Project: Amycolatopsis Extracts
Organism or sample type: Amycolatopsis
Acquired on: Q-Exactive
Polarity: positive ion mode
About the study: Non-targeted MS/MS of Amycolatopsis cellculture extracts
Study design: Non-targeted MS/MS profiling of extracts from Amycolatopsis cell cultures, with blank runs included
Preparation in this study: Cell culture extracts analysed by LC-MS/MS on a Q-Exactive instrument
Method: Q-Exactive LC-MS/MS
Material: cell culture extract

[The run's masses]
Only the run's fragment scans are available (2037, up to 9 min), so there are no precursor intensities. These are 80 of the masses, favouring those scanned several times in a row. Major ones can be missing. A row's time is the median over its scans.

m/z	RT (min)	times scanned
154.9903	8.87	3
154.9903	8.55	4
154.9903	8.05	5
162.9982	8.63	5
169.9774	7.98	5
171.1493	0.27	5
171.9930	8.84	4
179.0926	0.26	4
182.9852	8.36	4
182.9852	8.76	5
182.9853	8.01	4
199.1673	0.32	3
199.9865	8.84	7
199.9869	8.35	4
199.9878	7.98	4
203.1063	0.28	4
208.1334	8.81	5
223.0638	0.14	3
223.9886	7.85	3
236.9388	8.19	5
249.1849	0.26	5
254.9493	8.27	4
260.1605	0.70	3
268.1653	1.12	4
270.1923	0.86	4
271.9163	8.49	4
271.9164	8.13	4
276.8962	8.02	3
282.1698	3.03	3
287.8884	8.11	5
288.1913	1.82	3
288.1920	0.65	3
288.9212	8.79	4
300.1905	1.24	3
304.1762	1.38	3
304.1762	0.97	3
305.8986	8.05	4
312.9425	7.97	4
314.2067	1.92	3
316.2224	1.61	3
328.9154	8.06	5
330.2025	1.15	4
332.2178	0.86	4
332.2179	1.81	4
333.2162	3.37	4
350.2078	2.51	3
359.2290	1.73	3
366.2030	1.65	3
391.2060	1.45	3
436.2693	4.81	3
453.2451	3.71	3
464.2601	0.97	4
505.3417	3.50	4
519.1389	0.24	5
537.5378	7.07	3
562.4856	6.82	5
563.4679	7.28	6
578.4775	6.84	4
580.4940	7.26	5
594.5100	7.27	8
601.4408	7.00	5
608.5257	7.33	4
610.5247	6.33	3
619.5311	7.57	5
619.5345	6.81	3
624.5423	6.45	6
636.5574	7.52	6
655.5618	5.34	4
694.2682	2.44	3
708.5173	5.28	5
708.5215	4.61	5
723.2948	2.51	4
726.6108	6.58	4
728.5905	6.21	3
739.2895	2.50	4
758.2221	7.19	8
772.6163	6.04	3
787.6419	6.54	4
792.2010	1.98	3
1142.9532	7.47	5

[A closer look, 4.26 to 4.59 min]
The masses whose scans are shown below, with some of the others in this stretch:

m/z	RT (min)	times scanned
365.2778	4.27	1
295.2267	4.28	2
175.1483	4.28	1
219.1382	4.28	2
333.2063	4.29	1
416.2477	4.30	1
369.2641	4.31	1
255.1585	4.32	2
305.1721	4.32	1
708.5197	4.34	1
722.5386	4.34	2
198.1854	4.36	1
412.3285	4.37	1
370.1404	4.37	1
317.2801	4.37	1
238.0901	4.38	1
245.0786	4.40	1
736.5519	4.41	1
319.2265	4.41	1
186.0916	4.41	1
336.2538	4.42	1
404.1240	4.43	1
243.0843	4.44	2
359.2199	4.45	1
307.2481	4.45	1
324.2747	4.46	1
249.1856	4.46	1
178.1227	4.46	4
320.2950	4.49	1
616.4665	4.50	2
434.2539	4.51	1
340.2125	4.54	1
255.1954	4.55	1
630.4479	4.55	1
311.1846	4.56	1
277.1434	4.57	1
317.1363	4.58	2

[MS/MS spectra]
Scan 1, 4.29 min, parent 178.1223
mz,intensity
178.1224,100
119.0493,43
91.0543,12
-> Ion formula C11H16NO+; adduct and structure open. Estimated probability 1.00.
Peaks: 178.1224: C11H16NO+ (precursor); 119.0493: C8H7O+ loss of C3H9N; 91.0543: C7H7+ loss of C4H9NO

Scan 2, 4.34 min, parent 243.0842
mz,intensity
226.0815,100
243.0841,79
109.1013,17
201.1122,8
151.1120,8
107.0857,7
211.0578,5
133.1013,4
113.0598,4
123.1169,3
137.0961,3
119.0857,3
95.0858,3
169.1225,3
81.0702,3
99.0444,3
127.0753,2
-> Ion C15H15OS+, likely [M+H]+ of C15H14OS; structure open. Estimated probability 0.85.
Structure candidates for C15H14OS [M+H]+, most likely first: 9,9-dimethylthioxanthene 10-oxide, CC1(C)c2ccccc2S(=O)c2ccccc21: 0.10; 2,7-dimethyl-9H-thioxanthene 10-oxide, Cc1ccc2c(c1)Cc1cc(C)ccc1S2=O: 0.07; 2-ethyl-8-methyldibenzothiophene 5-oxide, CCc1ccc2c(c1)-c1cc(C)ccc1S2=O: 0.04; 1,2-dimethyl-9H-thioxanthene 10-oxide, Cc1ccc2c(c1C)Cc1ccccc1S2=O: 0.04; something else: 0.75
Peaks: 243.0841: C15H15OS+ (precursor); 226.0815: C15H14S+•; 211.0578: C14H11S+ loss of CH4O; 107.0857: C8H11+ loss of C7H4OS

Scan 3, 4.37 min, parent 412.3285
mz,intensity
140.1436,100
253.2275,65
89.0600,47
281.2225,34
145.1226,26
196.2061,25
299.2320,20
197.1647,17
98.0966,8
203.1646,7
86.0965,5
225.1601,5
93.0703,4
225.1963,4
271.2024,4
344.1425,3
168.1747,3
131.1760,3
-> Tentative composition C20H46NO7+. This scan alone may not settle the call. Estimated probability 0.69.
Peaks: 203.1646: C11H23O3+; 196.2061: C13H26N+; 145.1226: C8H17O2+; 93.0703: C7H9+; 89.0600: C4H9O2+

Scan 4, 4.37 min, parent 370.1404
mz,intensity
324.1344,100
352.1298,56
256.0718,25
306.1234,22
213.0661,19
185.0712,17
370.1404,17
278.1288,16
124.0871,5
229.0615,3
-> Ion C19H20N3O5+, likely [M+H]+ of C19H19N3O5; structure open. Estimated probability 0.96.
Peaks: 370.1404: C19H20N3O5+ (precursor); 352.1298: C19H18N3O4+ loss of H2O; 324.1344: C18H18N3O3+ loss of CH2O2; 306.1234: C18H16N3O2+ loss of CH2O2 + H2O; 278.1288: C17H16N3O+ loss of C2H4O4; 256.0718: C13H10N3O3+ loss of C6H10O2; 213.0661: C12H9N2O2+ loss of C7H11NO3; 185.0712: C11H9N2O+ loss of C8H11NO4; 124.0871: C6H10N3+

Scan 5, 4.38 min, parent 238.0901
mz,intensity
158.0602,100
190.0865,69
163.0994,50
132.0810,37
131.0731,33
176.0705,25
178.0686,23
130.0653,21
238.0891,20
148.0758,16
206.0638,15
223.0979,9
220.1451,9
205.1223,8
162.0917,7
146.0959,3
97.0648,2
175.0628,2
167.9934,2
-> Tentative composition C12H16NO2S+. Estimated probability 0.76.
Structure candidates for C12H15NO2S [M+H]+, most likely first: COC(=O)c1cc(C(=N)SC)c(C)cc1C: 0.14; COC(=O)c1ccc2c(c1C)NCC2SC: 0.09; COC(=O)c1ccc(C)c(C(=N)SC)c1C: 0.05; 3-(methoxymethyl)-1-methyl-3-methylsulfanylindol-2-one, COCC1(SC)C(=O)N(C)c2ccccc21: 0.03; something else: 0.69
Peaks: 238.0891: C12H16NO2S+ (precursor); 206.0638: C11H12NOS+ loss of CH4O; 190.0865: C11H12NO2+ loss of CH4S; 178.0686: C10H12NS+ loss of C2H4O2; 176.0705: C10H10NO2+ loss of C2H6S; 163.0994: C10H13NO+•; 162.0917: C10H12NO+ loss of C2H4OS; 158.0602: C10H8NO+; 148.0758: C9H10NO+ loss of C3H6OS; 132.0810: C9H10N+ loss of C3H6O2S; 131.0731: C9H9N+•; 130.0653: C9H8N+ loss of C3H8O2S

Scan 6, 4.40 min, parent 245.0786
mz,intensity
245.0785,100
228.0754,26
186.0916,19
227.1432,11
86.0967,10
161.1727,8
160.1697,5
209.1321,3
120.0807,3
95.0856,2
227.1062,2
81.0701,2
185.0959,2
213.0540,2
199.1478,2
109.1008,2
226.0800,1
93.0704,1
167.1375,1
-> Low-mass fragments fit 109.1008 C8H13+, 95.0856 C7H11+, 93.0704 C7H9+, 86.0967 C5H12N+, 81.0701 C6H9+. Possible markers: 86.0967 (leucine or isoleucine immonium). No formula scored well. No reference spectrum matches.

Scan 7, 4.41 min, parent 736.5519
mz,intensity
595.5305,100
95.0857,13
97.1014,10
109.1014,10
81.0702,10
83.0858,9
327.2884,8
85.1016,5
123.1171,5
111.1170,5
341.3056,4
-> Ranked ion formulas (unconfirmed): C46H74NO6+ 0.67; C39H79NO9P+ 0.19. If right, neutral C46H70O6, [M+NH4]+. Under C46H74NO6+: peaks explained: 327.2884 C20H39O3+, 123.1171 C9H15+, 111.1170 C8H15+, 109.1014 C8H13+, 97.1014 C7H13+, 95.0857 C7H11+, 85.1016 C6H13+, 83.0858 C6H11+, 81.0702 C6H9+. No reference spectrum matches.

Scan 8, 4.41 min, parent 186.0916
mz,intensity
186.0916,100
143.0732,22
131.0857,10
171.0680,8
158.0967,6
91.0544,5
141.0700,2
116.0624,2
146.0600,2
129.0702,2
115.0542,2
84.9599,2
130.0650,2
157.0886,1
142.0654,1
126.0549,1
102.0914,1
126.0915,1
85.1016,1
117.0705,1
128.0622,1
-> Ion formula C12H12NO+; adduct and structure open. Estimated probability 1.00.
Peaks: 186.0916: C12H12NO+ (precursor); 171.0680: C11H9NO+•; 158.0967: C11H12N+ loss of CO; 146.0600: C9H8NO+ loss of C3H4; 143.0732: C10H9N+•; 142.0654: C10H8N+ loss of C2H4O; 141.0700: C11H9+ loss of CH3NO; 131.0857: C10H11+ loss of C2HNO; 130.0650: C9H8N+ loss of C3H4O; 129.0702: C10H9+ loss of C2H3NO; 115.0542: C9H7+ loss of C3H5NO; 91.0544: C7H7+ loss of C5H5NO

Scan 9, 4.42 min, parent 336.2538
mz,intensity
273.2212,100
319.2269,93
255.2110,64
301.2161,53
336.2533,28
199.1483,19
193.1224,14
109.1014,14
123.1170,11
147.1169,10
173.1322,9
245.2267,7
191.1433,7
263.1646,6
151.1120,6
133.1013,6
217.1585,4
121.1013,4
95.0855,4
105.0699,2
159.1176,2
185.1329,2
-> Ion formula C20H34NO3+; adduct and structure open. Estimated probability 1.00. Likely class: Prenol lipids.
Peaks: 336.2533: C20H34NO3+ (precursor); 319.2269: C20H31O3+ loss of NH3; 301.2161: C20H29O2+ loss of H2O + NH3; 273.2212: C19H29O+ loss of CH5NO2; 263.1646: C16H23O3+ loss of C4H11N; 255.2110: C19H27+; 245.2267: C18H29+ loss of C2H5NO3; 193.1224: C12H17O2+ loss of C8H17NO; 191.1433: C13H19O+ loss of C7H15NO2; 173.1322: C13H17+ loss of C7H17NO3; 151.1120: C10H15O+ loss of C10H19NO2; 147.1169: C11H15+ loss of C9H19NO3; 133.1013: C10H13+; 123.1170: C9H15+; 109.1014: C8H13+

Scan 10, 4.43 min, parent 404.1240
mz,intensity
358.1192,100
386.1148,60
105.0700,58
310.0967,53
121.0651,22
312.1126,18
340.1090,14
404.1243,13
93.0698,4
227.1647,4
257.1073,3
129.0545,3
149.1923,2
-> Ion C22H18N3O5+, likely [M+H]+ of C22H17N3O5; structure open. Estimated probability 0.78.
Peaks: 404.1243: C22H18N3O5+ (precursor); 386.1148: C22H16N3O4+ loss of H2O; 358.1192: C21H16N3O3+ loss of CH2O2; 340.1090: C21H14N3O2+ loss of CH2O2 + H2O; 312.1126: C20H14N3O+ loss of C2H4O4; 310.0967: C20H12N3O+ loss of C2H6O4; 121.0651: C8H9O+; 105.0700: C8H9+

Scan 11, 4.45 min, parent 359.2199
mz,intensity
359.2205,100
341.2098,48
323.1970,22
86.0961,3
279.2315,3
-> Ion formula C20H32NaO4+; adduct and structure open. Estimated probability 0.98.
Peaks: 359.2205: C20H32NaO4+ (precursor); 341.2098: C20H30NaO3+ loss of H2O; 279.2315: C18H31O2+ loss of C2HNaO2

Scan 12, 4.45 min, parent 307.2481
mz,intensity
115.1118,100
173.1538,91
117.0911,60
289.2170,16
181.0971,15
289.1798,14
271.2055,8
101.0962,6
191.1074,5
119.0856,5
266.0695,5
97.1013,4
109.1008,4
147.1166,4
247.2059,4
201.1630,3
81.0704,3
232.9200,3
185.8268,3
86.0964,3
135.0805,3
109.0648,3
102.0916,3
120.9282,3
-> Ion C16H35O5+, likely [M+H]+ of C16H34O5; structure open. Estimated probability 0.96. Likely class: Organooxygen compounds.
Peaks: 173.1538: C10H21O2+ loss of C6H14O3; 119.0856: C9H11+; 117.0911: C6H13O2+ loss of C10H22O3; 115.1118: C7H15O+ loss of C9H20O4; 101.0962: C6H13O+; 97.1013: C7H13+

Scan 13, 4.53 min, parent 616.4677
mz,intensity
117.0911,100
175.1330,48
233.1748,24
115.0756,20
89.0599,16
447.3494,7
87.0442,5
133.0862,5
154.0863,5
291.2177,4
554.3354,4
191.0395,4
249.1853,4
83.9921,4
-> Low-mass fragments fit 133.0862 C6H13O3+, 117.0911 C6H13O2+, 115.0756 C6H11O2+, 89.0599 C4H9O2+, 87.0442 C4H7O2+. Possible markers: 89.0599 (polyethylene glycol unit). Ranked ion formulas (unconfirmed): C34H67NO6P+ 0.31; C36H62N3O5+ 0.30. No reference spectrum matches.

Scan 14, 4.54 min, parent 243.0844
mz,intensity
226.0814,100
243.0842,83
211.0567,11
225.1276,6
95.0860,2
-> Ion C15H15OS+, likely [M+H]+ of C15H14OS; structure open. Estimated probability 0.88.
Structure candidates for C15H14OS [M+H]+, most likely first: 9,9-dimethylthioxanthene 10-oxide, CC1(C)c2ccccc2S(=O)c2ccccc21: 0.10; 2,7-dimethyl-9H-thioxanthene 10-oxide, Cc1ccc2c(c1)Cc1cc(C)ccc1S2=O: 0.07; 2-ethyl-8-methyldibenzothiophene 5-oxide, CCc1ccc2c(c1)-c1cc(C)ccc1S2=O: 0.04; 1,2-dimethyl-9H-thioxanthene 10-oxide, Cc1ccc2c(c1C)Cc1ccccc1S2=O: 0.04; something else: 0.75
Peaks: 243.0842: C15H15OS+ (precursor); 226.0814: C15H14S+•

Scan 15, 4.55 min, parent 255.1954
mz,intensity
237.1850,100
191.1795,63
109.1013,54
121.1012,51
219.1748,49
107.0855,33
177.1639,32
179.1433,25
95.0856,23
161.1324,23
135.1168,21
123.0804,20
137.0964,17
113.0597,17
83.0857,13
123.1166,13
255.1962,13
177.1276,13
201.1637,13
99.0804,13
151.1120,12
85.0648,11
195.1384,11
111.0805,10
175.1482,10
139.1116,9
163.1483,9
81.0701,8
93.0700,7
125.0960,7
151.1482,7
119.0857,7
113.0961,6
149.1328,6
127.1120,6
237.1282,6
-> Ion formula C15H27O3+; adduct and structure open. Estimated probability 1.00.
Peaks: 255.1962: C15H27O3+ (precursor); 237.1850: C15H25O2+ loss of H2O; 219.1748: C15H23O+ loss of 2 H2O; 201.1637: C15H21+ loss of 3 H2O; 195.1384: C12H19O2+ loss of C3H8O; 191.1795: C14H23+ loss of CH2O2 + H2O; 179.1433: C12H19O+ loss of C3H8O2; 177.1639: C13H21+ loss of C2H6O3; 177.1276: C12H17O+; 175.1482: C13H19+; 163.1483: C12H19+ loss of C3H8O3; 161.1324: C12H17+; 151.1482: C11H19+ loss of C4H8O3; 151.1120: C10H15O+ loss of C5H12O2; 149.1328: C11H17+ loss of C4H10O3; 139.1116: C9H15O+ loss of C6H12O2; 137.0964: C9H13O+ loss of C6H14O2; 135.1168: C10H15+ loss of C5H12O3; 127.1120: C8H15O+ loss of C7H12O2; 125.0960: C8H13O+ loss of C7H14O2; 123.1166: C9H15+ loss of C6H12O3; 123.0804: C8H11O+ loss of C7H16O2; 121.1012: C9H13+ loss of C6H14O3; 119.0857: C9H11+; 113.0961: C7H13O+ loss of C8H14O2; 113.0597: C6H9O2+ loss of C9H18O; 111.0805: C7H11O+ loss of C8H16O2; 109.1013: C8H13+ loss of C7H14O3; 107.0855: C8H11+ loss of C7H16O3; 99.0804: C6H11O+ loss of C9H16O2; 95.0856: C7H11+ loss of C8H16O3; 93.0700: C7H9+ loss of C8H18O3; 85.0648: C5H9O+ loss of C10H18O2; 83.0857: C6H11+ loss of C9H16O3; 81.0701: C6H9+ loss of C9H18O3

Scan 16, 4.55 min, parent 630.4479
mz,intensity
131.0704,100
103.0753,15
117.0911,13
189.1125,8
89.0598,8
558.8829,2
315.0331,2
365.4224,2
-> Low-mass fragments fit 131.0704 C6H11O3+, 117.0911 C6H13O2+, 103.0753 C5H11O2+, 89.0598 C4H9O2+. Ranked ion formulas (unconfirmed): C36H60N3O6+ 0.45; C32H66NNaO7P+ 0.08. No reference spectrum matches.

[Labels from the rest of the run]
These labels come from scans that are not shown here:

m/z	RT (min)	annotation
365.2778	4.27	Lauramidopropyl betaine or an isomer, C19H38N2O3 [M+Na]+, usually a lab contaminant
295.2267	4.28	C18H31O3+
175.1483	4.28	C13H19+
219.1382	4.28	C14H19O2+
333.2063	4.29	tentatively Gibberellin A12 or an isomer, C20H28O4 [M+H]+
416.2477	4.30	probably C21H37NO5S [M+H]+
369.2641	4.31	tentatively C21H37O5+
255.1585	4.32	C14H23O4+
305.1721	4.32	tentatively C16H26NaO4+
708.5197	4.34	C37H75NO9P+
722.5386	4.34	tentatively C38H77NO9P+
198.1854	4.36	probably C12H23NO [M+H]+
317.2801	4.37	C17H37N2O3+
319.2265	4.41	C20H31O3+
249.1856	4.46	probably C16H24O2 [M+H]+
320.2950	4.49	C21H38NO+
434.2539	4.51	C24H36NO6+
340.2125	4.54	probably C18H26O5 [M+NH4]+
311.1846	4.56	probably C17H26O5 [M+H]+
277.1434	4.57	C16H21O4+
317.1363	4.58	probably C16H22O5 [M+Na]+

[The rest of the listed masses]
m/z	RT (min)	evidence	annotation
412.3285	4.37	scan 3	tentatively C20H46NO7+
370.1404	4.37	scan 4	probably C19H19N3O5 [M+H]+
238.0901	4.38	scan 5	tentatively C12H16NO2S+
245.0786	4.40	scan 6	not assigned
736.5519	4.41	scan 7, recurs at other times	not assigned (perhaps background, or a peak's tail)
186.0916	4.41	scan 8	C12H12NO+
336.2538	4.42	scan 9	C20H34NO3+
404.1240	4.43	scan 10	probably C22H17N3O5 [M+H]+
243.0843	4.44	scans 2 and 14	probably C15H14OS [M+H]+
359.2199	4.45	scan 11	C20H32NaO4+
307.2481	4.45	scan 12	probably C16H34O5 [M+H]+
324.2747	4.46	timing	probably [M+NH4]+ of the molecule that gives 307.2481 (C16H34O5)
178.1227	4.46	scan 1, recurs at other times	C11H16NO+ (perhaps background, or a peak's tail)
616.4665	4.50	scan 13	not assigned
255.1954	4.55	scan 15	C15H27O3+
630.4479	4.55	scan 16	not assigned

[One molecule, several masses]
- At 4.45 min, 2 masses probably come from one molecule, C16H34O5: 307.2481 [M+H]+ and 324.2747 [M+NH4]+.